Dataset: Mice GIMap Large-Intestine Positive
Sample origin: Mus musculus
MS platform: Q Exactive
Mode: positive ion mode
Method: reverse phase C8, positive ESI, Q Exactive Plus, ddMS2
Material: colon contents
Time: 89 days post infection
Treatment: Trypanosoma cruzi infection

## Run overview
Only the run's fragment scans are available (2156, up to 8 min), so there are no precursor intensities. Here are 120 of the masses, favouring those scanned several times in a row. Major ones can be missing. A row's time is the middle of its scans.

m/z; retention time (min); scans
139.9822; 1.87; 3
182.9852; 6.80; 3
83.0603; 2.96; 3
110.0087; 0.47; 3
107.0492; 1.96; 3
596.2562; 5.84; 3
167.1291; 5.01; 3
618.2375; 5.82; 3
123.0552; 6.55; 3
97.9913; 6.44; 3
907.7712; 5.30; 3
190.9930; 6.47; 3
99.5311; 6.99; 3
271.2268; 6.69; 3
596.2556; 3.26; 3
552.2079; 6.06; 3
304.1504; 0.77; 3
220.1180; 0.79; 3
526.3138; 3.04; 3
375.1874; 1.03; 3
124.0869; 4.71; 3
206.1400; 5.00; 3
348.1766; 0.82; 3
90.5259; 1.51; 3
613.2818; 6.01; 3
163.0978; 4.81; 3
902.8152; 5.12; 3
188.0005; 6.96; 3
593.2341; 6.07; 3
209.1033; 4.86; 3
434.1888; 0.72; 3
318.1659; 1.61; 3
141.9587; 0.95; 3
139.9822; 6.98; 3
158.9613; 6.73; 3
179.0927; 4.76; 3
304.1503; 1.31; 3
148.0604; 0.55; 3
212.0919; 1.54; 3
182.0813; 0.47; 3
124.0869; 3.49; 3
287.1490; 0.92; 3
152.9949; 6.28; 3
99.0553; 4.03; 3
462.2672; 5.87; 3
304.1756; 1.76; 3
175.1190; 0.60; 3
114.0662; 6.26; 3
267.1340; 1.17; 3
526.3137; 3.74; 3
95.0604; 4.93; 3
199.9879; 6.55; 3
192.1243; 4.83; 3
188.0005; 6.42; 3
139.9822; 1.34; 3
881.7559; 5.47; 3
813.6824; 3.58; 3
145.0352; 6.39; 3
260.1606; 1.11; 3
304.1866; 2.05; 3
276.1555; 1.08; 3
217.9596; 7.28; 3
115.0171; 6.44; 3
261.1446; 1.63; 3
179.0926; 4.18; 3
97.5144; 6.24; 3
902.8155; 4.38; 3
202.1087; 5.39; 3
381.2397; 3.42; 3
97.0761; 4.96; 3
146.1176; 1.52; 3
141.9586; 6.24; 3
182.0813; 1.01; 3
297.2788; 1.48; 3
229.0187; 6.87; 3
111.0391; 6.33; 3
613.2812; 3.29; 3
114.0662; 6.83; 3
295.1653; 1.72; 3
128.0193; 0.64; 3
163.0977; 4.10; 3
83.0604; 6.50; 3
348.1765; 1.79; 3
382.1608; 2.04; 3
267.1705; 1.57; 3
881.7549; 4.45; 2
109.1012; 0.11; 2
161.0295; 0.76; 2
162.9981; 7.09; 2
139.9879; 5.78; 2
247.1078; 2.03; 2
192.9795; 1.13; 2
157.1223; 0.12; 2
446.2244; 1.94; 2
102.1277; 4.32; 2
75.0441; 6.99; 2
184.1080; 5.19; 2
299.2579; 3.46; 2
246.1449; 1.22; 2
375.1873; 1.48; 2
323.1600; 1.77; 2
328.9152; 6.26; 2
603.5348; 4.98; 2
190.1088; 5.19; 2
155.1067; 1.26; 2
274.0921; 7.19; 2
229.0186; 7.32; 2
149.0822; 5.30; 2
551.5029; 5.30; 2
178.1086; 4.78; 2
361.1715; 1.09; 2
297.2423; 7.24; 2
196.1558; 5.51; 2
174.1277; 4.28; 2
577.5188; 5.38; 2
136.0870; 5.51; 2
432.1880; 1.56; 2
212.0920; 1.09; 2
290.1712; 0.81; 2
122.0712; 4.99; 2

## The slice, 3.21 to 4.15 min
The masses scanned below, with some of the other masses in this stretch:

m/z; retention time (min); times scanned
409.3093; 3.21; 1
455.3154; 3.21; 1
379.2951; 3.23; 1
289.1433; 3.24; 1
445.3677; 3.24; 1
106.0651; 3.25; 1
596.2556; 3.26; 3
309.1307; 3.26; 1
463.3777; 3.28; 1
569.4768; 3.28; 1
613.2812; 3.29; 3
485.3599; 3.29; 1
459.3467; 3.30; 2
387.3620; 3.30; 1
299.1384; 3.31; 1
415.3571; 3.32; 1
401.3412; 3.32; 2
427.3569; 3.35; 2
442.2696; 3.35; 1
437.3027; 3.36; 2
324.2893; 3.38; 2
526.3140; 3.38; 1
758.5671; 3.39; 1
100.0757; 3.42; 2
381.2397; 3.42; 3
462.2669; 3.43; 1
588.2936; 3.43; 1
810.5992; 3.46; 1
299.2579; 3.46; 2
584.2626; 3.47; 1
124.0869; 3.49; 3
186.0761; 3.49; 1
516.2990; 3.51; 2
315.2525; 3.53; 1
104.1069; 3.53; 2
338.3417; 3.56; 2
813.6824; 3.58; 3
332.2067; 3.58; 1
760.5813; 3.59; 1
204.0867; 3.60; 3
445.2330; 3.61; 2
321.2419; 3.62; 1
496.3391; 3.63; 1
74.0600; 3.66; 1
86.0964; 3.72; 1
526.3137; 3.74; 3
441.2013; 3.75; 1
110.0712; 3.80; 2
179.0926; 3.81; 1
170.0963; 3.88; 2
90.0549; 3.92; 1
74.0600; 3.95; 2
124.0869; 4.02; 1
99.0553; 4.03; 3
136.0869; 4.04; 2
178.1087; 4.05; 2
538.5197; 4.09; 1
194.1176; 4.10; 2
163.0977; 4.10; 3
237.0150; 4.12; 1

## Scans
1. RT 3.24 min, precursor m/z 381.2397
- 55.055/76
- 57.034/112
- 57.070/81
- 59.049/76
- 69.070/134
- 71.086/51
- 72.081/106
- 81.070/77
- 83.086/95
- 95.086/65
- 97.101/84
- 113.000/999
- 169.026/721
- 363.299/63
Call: Tentative composition C18H38O6P+. This ion alone may not settle the call.
Peak formulas, by exact mass:
- 169.026 C4H10O5P+
- 113.000 CH6O4P+
- 97.101 C7H13+
- 95.086 C7H11+
- 83.086 C6H11+
- 81.070 C6H9+
- 71.086 C5H11+
- 69.070 C5H9+
- 59.049 C3H7O+
- 57.070 C4H9+
- 57.034 C3H5O+
- 55.055 C4H7+

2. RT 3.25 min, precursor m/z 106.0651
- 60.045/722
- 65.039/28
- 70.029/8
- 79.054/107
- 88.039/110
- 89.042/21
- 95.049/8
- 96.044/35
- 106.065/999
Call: Tentative composition C7H8N+.

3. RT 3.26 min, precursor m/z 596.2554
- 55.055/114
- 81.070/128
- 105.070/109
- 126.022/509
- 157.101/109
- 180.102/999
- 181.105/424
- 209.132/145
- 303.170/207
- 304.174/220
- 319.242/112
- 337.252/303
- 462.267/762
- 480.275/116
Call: [M+H]+ of C26H45NO10S2; a weak lead is 3-Sulfocholyltaurine, CC(CCC(=O)NCCS(=O)(=O)O)C1CCC2C3C(O)CC4CC(OS(=O)(=O)O)CCC4(C)C3CC(O)C12C or something close to it. Class: Steroids and steroid derivatives.
Possible structures for C26H45NO10S2 [M+H]+ (probability):
- 3-Sulfocholyltaurine, CC(CCC(=O)NCCS(=O)(=O)O)C1CCC2C3C(O)CC4CC(OS(=O)(=O)O)CCC4(C)C3CC(O)C12C 16%
- CC(CCC(=O)NCCS(=O)(=O)O)C1CCC2C3C(OS(=O)(=O)O)CC4CC(O)CCC4(C)C3CC(O)C12C 10%
- CC(CCC(=O)NCCS(=O)(=O)O)C1CCC2C3C(OS(=O)(=O)O)C(O)C4CC(O)CCC4(C)C3CCC12C 4%
- not listed 70%
Peak formulas, by exact mass:
- 337.252 C24H33O+
- 319.242 C24H31+
- 304.174 C18H26NOS+
- 209.132 C16H17+
- 180.102 C10H14NO2+
- 157.101 C12H13+
- 126.022 C2H8NO3S+
- 105.070 C8H9+
- 81.070 C6H9+
- 55.055 C4H7+

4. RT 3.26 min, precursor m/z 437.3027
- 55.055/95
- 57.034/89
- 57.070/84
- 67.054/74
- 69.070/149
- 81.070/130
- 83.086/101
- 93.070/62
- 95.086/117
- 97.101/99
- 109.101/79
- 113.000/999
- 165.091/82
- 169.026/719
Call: Likely formula C22H45O6P ([M+H]+, ion C22H46O6P+).
Possible structures for C22H45O6P [M+H]+ (probability):
- CCCCCCCCC=CCCCCCCCCOCC(O)COP(=O)(O)OC (in silico) 18%
- not listed 82%
Peak formulas, by exact mass:
- 169.026 C4H10O5P+
- 165.091 C10H13O2+
- 113.000 CH6O4P+
- 109.101 C8H13+
- 97.101 C7H13+
- 95.086 C7H11+
- 93.070 C7H9+
- 83.086 C6H11+
- 81.070 C6H9+
- 69.070 C5H9+
- 67.054 C5H7+
- 57.070 C4H9+
- 57.034 C3H5O+
- 55.055 C4H7+

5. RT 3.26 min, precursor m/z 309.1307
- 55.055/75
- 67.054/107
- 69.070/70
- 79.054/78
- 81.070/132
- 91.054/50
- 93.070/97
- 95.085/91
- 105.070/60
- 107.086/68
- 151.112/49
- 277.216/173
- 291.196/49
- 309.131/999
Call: Fragments with one fitting formula: 151.112 C10H15O+, 107.086 C8H11+, 105.070 C8H9+, 95.085 C7H11+, 93.070 C7H9+, 91.054 C7H7+, 81.070 C6H9+, 79.054 C6H7+, 69.070 C5H9+, 67.054 C5H7+, 55.055 C4H7+.

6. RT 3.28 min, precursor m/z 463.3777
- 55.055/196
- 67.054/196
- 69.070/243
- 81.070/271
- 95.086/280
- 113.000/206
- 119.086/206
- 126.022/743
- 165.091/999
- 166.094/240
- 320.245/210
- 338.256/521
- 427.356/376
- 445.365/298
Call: Likely formula C29H50O4 ([M+H]+, ion C29H51O4+).
Possible structures for C29H50O4 [M+H]+ (probability):
- Cc1c(C)c2c(c(C)c1O)CCC(C)(CCCC(C)CCCC(C)(O)CCCC(C)(C)O)O2 43%
- CC1=C(C)C(=O)C(CCC(C)(O)CCCC(C)CCCC(C)CCCC(C)CO)=C(C)C1=O 7%
- Cc1c(C)c2c(c(C)c1O)CCC(C)(CCCC(C)CC(O)CC(C)CCCC(C)(C)O)O2 7%
- not listed 43%
Peak formulas, by exact mass:
- 165.091 C10H13O2+
- 119.086 C9H11+
- 95.086 C7H11+
- 81.070 C6H9+
- 69.070 C5H9+
- 67.054 C5H7+
- 55.055 C4H7+

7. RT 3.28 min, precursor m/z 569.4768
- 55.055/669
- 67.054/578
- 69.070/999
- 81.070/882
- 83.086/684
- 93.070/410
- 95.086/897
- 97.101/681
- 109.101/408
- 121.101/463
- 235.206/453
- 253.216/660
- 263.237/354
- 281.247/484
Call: Likely formula C34H64O6 ([M+H]+, ion C34H65O6+).
Peak formulas, by exact mass:
- 281.247 C18H33O2+
- 263.237 C18H31O+
- 253.216 C16H29O2+
- 235.206 C16H27O+
- 121.101 C9H13+
- 109.101 C8H13+
- 97.101 C7H13+
- 95.086 C7H11+
- 93.070 C7H9+
- 83.086 C6H11+
- 81.070 C6H9+
- 69.070 C5H9+
- 67.054 C5H7+
- 55.055 C4H7+

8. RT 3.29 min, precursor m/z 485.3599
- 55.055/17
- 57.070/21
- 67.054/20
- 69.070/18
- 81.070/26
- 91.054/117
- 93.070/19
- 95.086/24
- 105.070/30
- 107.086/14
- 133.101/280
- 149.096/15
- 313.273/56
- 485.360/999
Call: Comes out with scan 6, and together they fit one molecule, C29H50O4, as [M+H]+ there and [M+Na]+ here. So this ion is probably C29H50NaO4+.
Peak formulas, by exact mass:
- 485.360 precursor
- 313.273 C19H37O3+
- 149.096 C10H13O+
- 133.101 C10H13+
- 107.086 C8H11+
- 105.070 C8H9+
- 95.086 C7H11+
- 93.070 C7H9+
- 91.054 C7H7+
- 81.070 C6H9+
- 69.070 C5H9+
- 67.054 C5H7+
- 57.070 C4H9+
- 55.055 C4H7+

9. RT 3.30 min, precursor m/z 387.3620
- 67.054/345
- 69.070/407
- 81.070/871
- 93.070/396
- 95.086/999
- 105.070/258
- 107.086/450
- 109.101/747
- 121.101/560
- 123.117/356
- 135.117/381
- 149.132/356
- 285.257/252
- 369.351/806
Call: Neutral losses: H2O to 369.351. Fragments with one fitting formula: 149.132 C11H17+, 135.117 C10H15+, 123.117 C9H15+, 121.101 C9H13+, 109.101 C8H13+, 107.086 C8H11+, 105.070 C8H9+, 95.086 C7H11+, 93.070 C7H9+, 81.070 C6H9+, 69.070 C5H9+, 67.054 C5H7+.

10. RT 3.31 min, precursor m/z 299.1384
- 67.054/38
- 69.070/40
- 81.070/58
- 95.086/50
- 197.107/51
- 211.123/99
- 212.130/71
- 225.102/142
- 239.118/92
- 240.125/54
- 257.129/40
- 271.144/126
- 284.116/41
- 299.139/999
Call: Likely formula C17H18N2O3 ([M+H]+, ion C17H19N2O3+).
Peak formulas, by exact mass:
- 299.139 precursor
- 284.116 C16H16N2O3+•
- 271.144 C16H19N2O2+ (CO lost)
- 257.129 C15H17N2O2+ (C2H2O lost)
- 240.125 C15H16N2O+•
- 239.118 C15H15N2O+ (C2H4O2 lost)
- 225.102 C14H13N2O+ (C3H6O2 lost)
- 212.130 C14H16N2+•
- 211.123 C14H15N2+ (C3H4O3 lost)
- 197.107 C13H13N2+
- 95.086 C7H11+
- 81.070 C6H9+
- 69.070 C5H9+
- 67.054 C5H7+

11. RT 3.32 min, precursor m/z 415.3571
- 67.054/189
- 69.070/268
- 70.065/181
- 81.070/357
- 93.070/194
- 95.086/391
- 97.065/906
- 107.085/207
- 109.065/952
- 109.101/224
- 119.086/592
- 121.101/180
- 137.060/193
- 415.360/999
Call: Fragments with one fitting formula: 137.060 C8H9O2+, 121.101 C9H13+, 119.086 C9H11+, 109.101 C8H13+, 109.065 C7H9O+, 107.085 C8H11+, 97.065 C6H9O+, 95.086 C7H11+, 93.070 C7H9+, 81.070 C6H9+, 70.065 C4H8N+, 69.070 C5H9+, 67.054 C5H7+.

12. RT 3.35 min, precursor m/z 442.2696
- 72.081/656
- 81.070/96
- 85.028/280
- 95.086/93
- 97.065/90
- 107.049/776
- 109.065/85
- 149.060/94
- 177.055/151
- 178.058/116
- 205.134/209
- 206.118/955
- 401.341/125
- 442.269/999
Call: Tentative composition C25H36N3O4+.
Possible structures for C25H35N3O4 [M+H]+ (probability):
- NCCCCN(CCCNC(=O)CCc1ccc(O)cc1)C(=O)CCc1ccc(O)cc1 (in silico) 8%
- O=C(CCc1ccc(O)cc1)NCCCCNCCCNC(=O)CCc1ccc(O)cc1 (in silico) 5%
- not listed 87%
Peak formulas, by exact mass:
- 442.269 precursor
- 206.118 C12H16NO2+
- 205.134 C12H17N2O+
- 177.055 C10H9O3+
- 149.060 C9H9O2+
- 109.065 C7H9O+
- 107.049 C7H7O+
- 97.065 C6H9O+
- 95.086 C7H11+
- 85.028 C4H5O2+
- 81.070 C6H9+
- 72.081 C4H10N+

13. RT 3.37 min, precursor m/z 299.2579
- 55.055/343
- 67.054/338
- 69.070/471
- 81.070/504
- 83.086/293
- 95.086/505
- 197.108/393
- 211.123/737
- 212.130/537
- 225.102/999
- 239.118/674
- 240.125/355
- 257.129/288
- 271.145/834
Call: Fragments with one fitting formula: 95.086 C7H11+, 83.086 C6H11+, 81.070 C6H9+, 69.070 C5H9+, 67.054 C5H7+, 55.055 C4H7+.

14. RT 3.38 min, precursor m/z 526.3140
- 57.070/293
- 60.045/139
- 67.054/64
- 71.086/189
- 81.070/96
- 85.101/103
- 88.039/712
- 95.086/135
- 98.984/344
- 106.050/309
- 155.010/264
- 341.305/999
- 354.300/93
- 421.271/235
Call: Tentatively the lipid LPS 18:0 (C24H48NO9P, [M+H]+).
Peak formulas, by exact mass:
- 421.271 C21H42O6P+
- 354.300 C21H40NO3+
- 341.305 C21H41O3+
- 155.010 C3H8O5P+
- 106.050 C3H8NO3+
- 98.984 H4O4P+
- 95.086 C7H11+
- 88.039 C3H6NO2+
- 85.101 C6H13+
- 81.070 C6H9+
- 71.086 C5H11+
- 67.054 C5H7+
- 60.045 C2H6NO+
- 57.070 C4H9+

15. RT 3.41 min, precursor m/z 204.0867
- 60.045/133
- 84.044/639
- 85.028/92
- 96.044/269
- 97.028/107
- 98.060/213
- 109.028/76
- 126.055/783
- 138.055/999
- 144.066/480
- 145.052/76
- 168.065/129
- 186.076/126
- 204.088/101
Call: [M+H-H2O]+ of N-acetylglucosamine (C8H15NO6); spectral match. CC(=O)NC1C(O)OC(CO)C(O)C1O Ambiguous: N-Acetyl-D-Mannosamine (CC(=O)NC(C=O)C(O)C(O)C(O)CO) fits too.
Peak formulas, by exact mass:
- 204.088 precursor
- 186.076 C8H12NO4+ (H2O lost)
- 168.065 C8H10NO3+ (2 H2O lost)
- 144.066 C6H10NO3+ (C2H4O2 lost)
- 138.055 C7H8NO2+
- 126.055 C6H8NO2+ (C2H6O3 lost)
- 109.028 C6H5O2+
- 98.060 C5H8NO+
- 97.028 C5H5O2+
- 96.044 C5H6NO+
- 85.028 C4H5O2+
- 84.044 C4H6NO+
- 60.045 C2H6NO+

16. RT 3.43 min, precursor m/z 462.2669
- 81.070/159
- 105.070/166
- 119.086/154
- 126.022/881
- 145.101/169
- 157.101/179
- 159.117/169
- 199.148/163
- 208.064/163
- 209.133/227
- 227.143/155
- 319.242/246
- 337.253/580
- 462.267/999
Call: Level 3: related to the [M+H-2H2O]+ ion of (((7a,12b)-7,12-dihydroxy-24-oxocholan-24-yl)amino)ethanesulfonic acid, CC(CCC(=O)NCCS(=O)(=O)O)C1CCC2C3C(O)CC4CCCCC4(C)C3CC(O)C12C, with -H2 (-2.0157 Da). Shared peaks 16, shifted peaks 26. Ion formula C26H40NO4S+. The link is tentative.
Peak formulas, by exact mass:
- 462.267 precursor
- 337.253 C24H33O+
- 319.242 C24H31+
- 227.143 C16H19O+
- 209.133 C16H17+
- 208.064 C7H14NO4S+
- 199.148 C15H19+
- 159.117 C12H15+
- 157.101 C12H13+
- 145.101 C11H13+
- 126.022 C2H8NO3S+
- 119.086 C9H11+
- 105.070 C8H9+
- 81.070 C6H9+

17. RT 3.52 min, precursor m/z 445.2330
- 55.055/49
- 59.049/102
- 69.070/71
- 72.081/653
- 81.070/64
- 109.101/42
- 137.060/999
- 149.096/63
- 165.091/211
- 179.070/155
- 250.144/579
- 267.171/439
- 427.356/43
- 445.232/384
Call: [M+H]+ of C24H32N2O6; best candidate, uncertain: JBIR-94, COc1cc(CCC(=O)NCCCCNC(=O)CCc2ccc(O)c(OC)c2)ccc1O. Class: Phenols.
Possible structures for C24H32N2O6 [M+H]+ (probability):
- JBIR-94, COc1cc(CCC(=O)NCCCCNC(=O)CCc2ccc(O)c(OC)c2)ccc1O 66%
- not listed 34%
Peak formulas, by exact mass:
- 445.232 precursor
- 267.171 C14H23N2O3+
- 250.144 C14H20NO3+
- 179.070 C10H11O3+
- 165.091 C10H13O2+
- 149.096 C10H13O+
- 137.060 C8H9O2+
- 109.101 C8H13+
- 81.070 C6H9+
- 72.081 C4H10N+
- 69.070 C5H9+
- 59.049 C3H7O+
- 55.055 C4H7+

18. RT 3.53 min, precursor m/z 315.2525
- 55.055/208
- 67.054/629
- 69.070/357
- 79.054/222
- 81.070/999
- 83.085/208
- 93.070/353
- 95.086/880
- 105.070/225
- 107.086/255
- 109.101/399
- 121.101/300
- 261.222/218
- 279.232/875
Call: Neutral losses: 2 H2O to 279.232, 3 H2O to 261.222. Fragments with one fitting formula: 109.101 C8H13+, 107.086 C8H11+, 105.070 C8H9+, 95.086 C7H11+, 93.070 C7H9+, 83.085 C6H11+, 81.070 C6H9+, 79.054 C6H7+, 69.070 C5H9+, 67.054 C5H7+, 55.055 C4H7+.

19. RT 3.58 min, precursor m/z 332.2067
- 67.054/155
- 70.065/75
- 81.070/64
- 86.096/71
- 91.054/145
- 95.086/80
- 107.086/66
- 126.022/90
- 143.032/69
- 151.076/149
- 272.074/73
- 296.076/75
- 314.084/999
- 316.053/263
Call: Tentative composition C16H30NO6+. This scan alone may not settle the call.

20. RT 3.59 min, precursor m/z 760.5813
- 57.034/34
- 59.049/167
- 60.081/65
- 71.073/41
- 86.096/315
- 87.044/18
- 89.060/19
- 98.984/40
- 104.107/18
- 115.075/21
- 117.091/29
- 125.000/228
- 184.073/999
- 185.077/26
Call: Composition C42H83NO8P+; not identified further.
Peak formulas, by exact mass:
- 184.073 C5H15NO4P+
- 125.000 C2H6O4P+
- 98.984 H4O4P+
- 86.096 C5H12N+
- 60.081 C3H10N+
- 59.049 C3H7O+

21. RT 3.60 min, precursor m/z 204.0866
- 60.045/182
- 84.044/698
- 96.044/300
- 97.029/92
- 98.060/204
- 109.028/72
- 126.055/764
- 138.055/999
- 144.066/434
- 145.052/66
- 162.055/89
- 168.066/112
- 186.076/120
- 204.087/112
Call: Putatively N-acetylglucosamine (C8H15NO6, [M+H-H2O]+): CC(=O)NC1C(O)OC(CO)C(O)C1O The isomer N-Acetyl-D-Mannosamine (CC(=O)NC(C=O)C(O)C(O)C(O)CO) fits about as well.
Peak formulas, by exact mass:
- 204.087 precursor
- 186.076 C8H12NO4+ (H2O lost)
- 168.066 C8H10NO3+ (2 H2O lost)
- 144.066 C6H10NO3+ (C2H4O2 lost)
- 138.055 C7H8NO2+
- 126.055 C6H8NO2+ (C2H6O3 lost)
- 109.028 C6H5O2+
- 98.060 C5H8NO+
- 97.029 C5H5O2+
- 96.044 C5H6NO+
- 84.044 C4H6NO+
- 60.045 C2H6NO+

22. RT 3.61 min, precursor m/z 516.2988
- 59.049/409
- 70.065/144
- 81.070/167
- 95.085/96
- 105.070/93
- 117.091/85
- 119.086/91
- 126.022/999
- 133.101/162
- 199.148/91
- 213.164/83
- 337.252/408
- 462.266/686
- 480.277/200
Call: C26H45NO7S, [M+H]+: Taurocholic acid or an isomer (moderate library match). CC12C(O)CC3C(C(O)CC4CC(O)CCC43C)C1CCC2C(C)CCC(=O)NCCS(=O)(=O)O.
Peak formulas, by exact mass:
- 480.277 C26H42NO5S+ (2 H2O lost)
- 337.252 C24H33O+
- 213.164 C16H21+
- 199.148 C15H19+
- 133.101 C10H13+
- 126.022 C2H8NO3S+
- 119.086 C9H11+
- 105.070 C8H9+
- 95.085 C7H11+
- 81.070 C6H9+

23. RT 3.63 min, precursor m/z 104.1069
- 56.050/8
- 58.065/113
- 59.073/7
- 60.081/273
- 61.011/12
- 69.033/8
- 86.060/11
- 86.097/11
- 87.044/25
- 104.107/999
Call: Composition C5H14NO+; not identified further. May be an in-source fragment.
Peak formulas, by exact mass:
- 104.107 precursor
- 86.097 C5H12N+ (H2O lost)
- 60.081 C3H10N+ (C2H4O lost)
- 58.065 C3H8N+ (C2H6O lost)

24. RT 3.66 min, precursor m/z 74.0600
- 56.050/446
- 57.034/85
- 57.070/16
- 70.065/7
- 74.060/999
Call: [M+H]+ of C3H7NO; best candidate, uncertain: Aminoacetone, CC(=O)CN.
Possible structures for C3H7NO [M+H]+ (probability):
- Aminoacetone, CC(=O)CN 52%
- not listed 48%
Peak formulas, by exact mass:
- 74.060 precursor
- 57.034 C3H5O+ (NH3 lost)
- 56.050 C3H6N+ (H2O lost)

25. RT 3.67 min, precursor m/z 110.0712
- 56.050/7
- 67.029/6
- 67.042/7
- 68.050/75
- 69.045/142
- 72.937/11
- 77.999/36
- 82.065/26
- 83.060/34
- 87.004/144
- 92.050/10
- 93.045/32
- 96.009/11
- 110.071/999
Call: Composition C5H8N3+; not identified further.
Peak formulas, by exact mass:
- 110.071 precursor
- 93.045 C5H5N2+ (NH3 lost)
- 83.060 C4H7N2+ (HCN lost)
- 69.045 C3H5N2+ (C2H3N lost)
- 68.050 C4H6N+ (CH2N2 lost)
- 67.029 C3H3N2+ (C2H5N lost)
- 56.050 C3H6N+ (C2H2N2 lost)

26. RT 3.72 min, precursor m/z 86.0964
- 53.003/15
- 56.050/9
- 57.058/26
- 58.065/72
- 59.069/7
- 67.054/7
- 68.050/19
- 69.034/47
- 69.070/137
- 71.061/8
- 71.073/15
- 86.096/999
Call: Likely formula C5H11N ([M+H]+, ion C5H12N+).
Peak formulas, by exact mass:
- 86.096 precursor
- 69.070 C5H9+ (NH3 lost)
- 58.065 C3H8N+ (C2H4 lost)
- 56.050 C3H6N+ (C2H6 lost)

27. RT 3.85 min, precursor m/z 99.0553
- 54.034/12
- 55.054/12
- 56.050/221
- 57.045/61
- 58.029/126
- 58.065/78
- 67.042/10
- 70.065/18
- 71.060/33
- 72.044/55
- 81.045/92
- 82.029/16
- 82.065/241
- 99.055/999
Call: Composition C4H7N2O+; not identified further.
Peak formulas, by exact mass:
- 99.055 precursor
- 82.029 C4H4NO+ (NH3 lost)
- 81.045 C4H5N2+ (H2O lost)
- 72.044 C3H6NO+ (HCN lost)
- 71.060 C3H7N2+ (CO lost)
- 58.029 C2H4NO+ (C2H3N lost)
- 57.045 C2H5N2+ (C2H2O lost)
- 56.050 C3H6N+ (HNCO lost)
- 54.034 C3H4N+ (CH3NO lost)

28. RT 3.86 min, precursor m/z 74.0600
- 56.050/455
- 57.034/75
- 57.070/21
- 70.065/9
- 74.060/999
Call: [M+H]+ of C3H7NO; best candidate, uncertain: Aminoacetone, CC(=O)CN.
Possible structures for C3H7NO [M+H]+ (probability):
- Aminoacetone, CC(=O)CN 52%
- not listed 48%
Peak formulas, by exact mass:
- 74.060 precursor
- 57.034 C3H5O+ (NH3 lost)
- 56.050 C3H6N+ (H2O lost)

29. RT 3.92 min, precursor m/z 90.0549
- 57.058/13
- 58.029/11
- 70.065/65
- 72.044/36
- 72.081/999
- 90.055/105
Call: Composition C3H8NO2+; not identified further. Much of the strong signal is not assigned to this ion.

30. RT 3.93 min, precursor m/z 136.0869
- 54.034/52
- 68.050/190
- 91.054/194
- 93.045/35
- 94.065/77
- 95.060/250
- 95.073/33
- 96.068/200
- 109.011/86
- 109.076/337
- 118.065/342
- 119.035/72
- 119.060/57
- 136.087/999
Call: Composition C7H10N3+; not identified further.
Peak formulas, by exact mass:
- 136.087 precursor
- 119.060 C7H7N2+ (NH3 lost)
- 109.076 C6H9N2+ (HCN lost)
- 95.060 C5H7N2+ (C2H3N lost)
- 94.065 C6H8N+ (CH2N2 lost)
- 93.045 C5H5N2+ (C2H5N lost)
- 68.050 C4H6N+ (C3H4N2 lost)
- 54.034 C3H4N+ (C4H6N2 lost)

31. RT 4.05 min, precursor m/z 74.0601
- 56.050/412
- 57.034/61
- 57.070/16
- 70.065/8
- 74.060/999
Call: [M+H]+ of C3H7NO; best candidate, uncertain: Aminoacetone, CC(=O)CN.
Possible structures for C3H7NO [M+H]+ (probability):
- Aminoacetone, CC(=O)CN 52%
- not listed 48%
Peak formulas, by exact mass:
- 74.060 precursor
- 57.034 C3H5O+ (NH3 lost)
- 56.050 C3H6N+ (H2O lost)

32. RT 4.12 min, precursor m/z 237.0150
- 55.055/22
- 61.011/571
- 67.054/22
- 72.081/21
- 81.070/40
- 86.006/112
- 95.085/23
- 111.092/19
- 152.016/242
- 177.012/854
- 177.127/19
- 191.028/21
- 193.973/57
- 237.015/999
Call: [M+H]+ of C10H8N2OS2; best candidate, uncertain: 2-(4,5-dihydro-1,3-thiazol-2-yl)-1,3-benzothiazol-6-ol, Oc1ccc2nc(C3=NCCS3)sc2c1. Class: Benzothiazoles.
Possible structures for C10H8N2OS2 [M+H]+ (probability):
- 2-(4,5-dihydro-1,3-thiazol-2-yl)-1,3-benzothiazol-6-ol, Oc1ccc2nc(C3=NCCS3)sc2c1 53%
- not listed 47%
Peak formulas, by exact mass:
- 237.015 precursor
- 177.012 C8H5N2OS+ (C2H4S lost)
- 152.016 C7H6NOS+ (C3H3NS lost)
- 86.006 C3H4NS+
- 61.011 C2H5S+

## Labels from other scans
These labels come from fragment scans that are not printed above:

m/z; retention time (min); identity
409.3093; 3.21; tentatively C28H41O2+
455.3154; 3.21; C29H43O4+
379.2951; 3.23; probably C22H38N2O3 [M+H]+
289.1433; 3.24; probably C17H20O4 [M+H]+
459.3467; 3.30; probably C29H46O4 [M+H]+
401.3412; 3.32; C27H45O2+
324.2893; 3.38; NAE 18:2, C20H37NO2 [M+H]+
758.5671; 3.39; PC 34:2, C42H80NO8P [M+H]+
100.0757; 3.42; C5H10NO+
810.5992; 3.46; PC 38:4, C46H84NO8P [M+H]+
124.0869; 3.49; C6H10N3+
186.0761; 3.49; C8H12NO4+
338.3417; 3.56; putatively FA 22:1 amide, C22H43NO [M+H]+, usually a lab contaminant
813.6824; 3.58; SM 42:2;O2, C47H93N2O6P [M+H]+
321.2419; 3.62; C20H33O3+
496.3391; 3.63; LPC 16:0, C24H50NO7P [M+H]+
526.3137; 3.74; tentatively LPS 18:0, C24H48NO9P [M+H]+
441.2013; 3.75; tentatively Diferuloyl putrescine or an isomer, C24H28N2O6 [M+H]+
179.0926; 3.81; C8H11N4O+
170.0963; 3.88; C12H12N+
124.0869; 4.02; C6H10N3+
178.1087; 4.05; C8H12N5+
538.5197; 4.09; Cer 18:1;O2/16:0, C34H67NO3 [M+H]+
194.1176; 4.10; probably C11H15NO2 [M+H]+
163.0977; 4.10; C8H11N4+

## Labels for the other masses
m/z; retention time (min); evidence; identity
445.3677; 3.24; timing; probably [M+H-H2O]+ of the molecule that gives 463.3777 (C29H50O4)
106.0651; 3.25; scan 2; tentatively C7H8N+
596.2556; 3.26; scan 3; tentatively 3-Sulfocholyltaurine or an isomer, C26H45NO10S2 [M+H]+
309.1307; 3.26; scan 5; no label
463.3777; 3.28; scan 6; probably C29H50O4 [M+H]+
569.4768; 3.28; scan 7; probably C34H64O6 [M+H]+
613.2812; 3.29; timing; probably [M+NH4]+ of the molecule that gives 596.2556 (tentatively 3-Sulfocholyltaurine or an isomer)
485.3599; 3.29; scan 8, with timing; probably [M+Na]+ of the molecule that gives 463.3777 (C29H50O4)
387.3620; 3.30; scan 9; no label
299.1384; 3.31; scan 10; probably C17H18N2O3 [M+H]+
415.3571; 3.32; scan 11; no label
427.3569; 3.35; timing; probably [M+H-2H2O]+ of the molecule that gives 463.3777 (C29H50O4)
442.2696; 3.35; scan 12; tentatively C25H36N3O4+
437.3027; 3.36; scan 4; probably C22H45O6P [M+H]+
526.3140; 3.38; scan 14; tentatively LPS 18:0, C24H48NO9P [M+H]+
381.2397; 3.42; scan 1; tentatively C18H38O6P+
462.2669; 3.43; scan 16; C26H40NO4S+
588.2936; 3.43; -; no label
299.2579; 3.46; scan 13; no label
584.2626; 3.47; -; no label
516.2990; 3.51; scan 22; tentatively Taurocholic acid or an isomer, C26H45NO7S [M+H]+
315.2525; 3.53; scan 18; no label
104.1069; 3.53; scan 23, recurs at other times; C5H14NO+ (perhaps background, or a peak's tail)
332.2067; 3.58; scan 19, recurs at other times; tentatively C16H30NO6+ (perhaps background, or a peak's tail)
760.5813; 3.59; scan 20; C42H83NO8P+
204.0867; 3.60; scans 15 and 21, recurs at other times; putatively N-acetylglucosamine or an isomer, C8H15NO6 [M+H-H2O]+ (perhaps background, or a peak's tail)
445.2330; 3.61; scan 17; tentatively JBIR-94, C24H32N2O6 [M+H]+
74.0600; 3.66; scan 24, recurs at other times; tentatively Aminoacetone, C3H7NO [M+H]+ (perhaps background, or a peak's tail)
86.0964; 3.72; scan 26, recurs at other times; probably C5H11N [M+H]+ (perhaps background, or a peak's tail)
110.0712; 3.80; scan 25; C5H8N3+
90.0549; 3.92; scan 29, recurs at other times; probably C3H8NO2+ (the spectrum may be mixed) (perhaps background, or a peak's tail)
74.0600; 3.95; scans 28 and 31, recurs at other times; tentatively Aminoacetone, C3H7NO [M+H]+ (perhaps background, or a peak's tail)
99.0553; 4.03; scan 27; C4H7N2O+
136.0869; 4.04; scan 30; C7H10N3+
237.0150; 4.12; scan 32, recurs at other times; tentatively 2-(4,5-dihydro-1,3-thiazol-2-yl)-1,3-benzothiazol-6-ol, C10H8N2OS2 [M+H]+ (perhaps background, or a peak's tail)

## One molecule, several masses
- At 3.26 min, 2 masses probably come from one molecule, tentatively 3-Sulfocholyltaurine or an isomer (C26H45NO10S2): 596.2556 [M+H]+ and 613.2812 [M+NH4]+.
- At 3.28 min, 4 masses probably come from one molecule, C29H50O4: 463.3777 [M+H]+, 485.3599 [M+Na]+, 445.3677 [M+H-H2O]+ and 427.3569 [M+H-2H2O]+.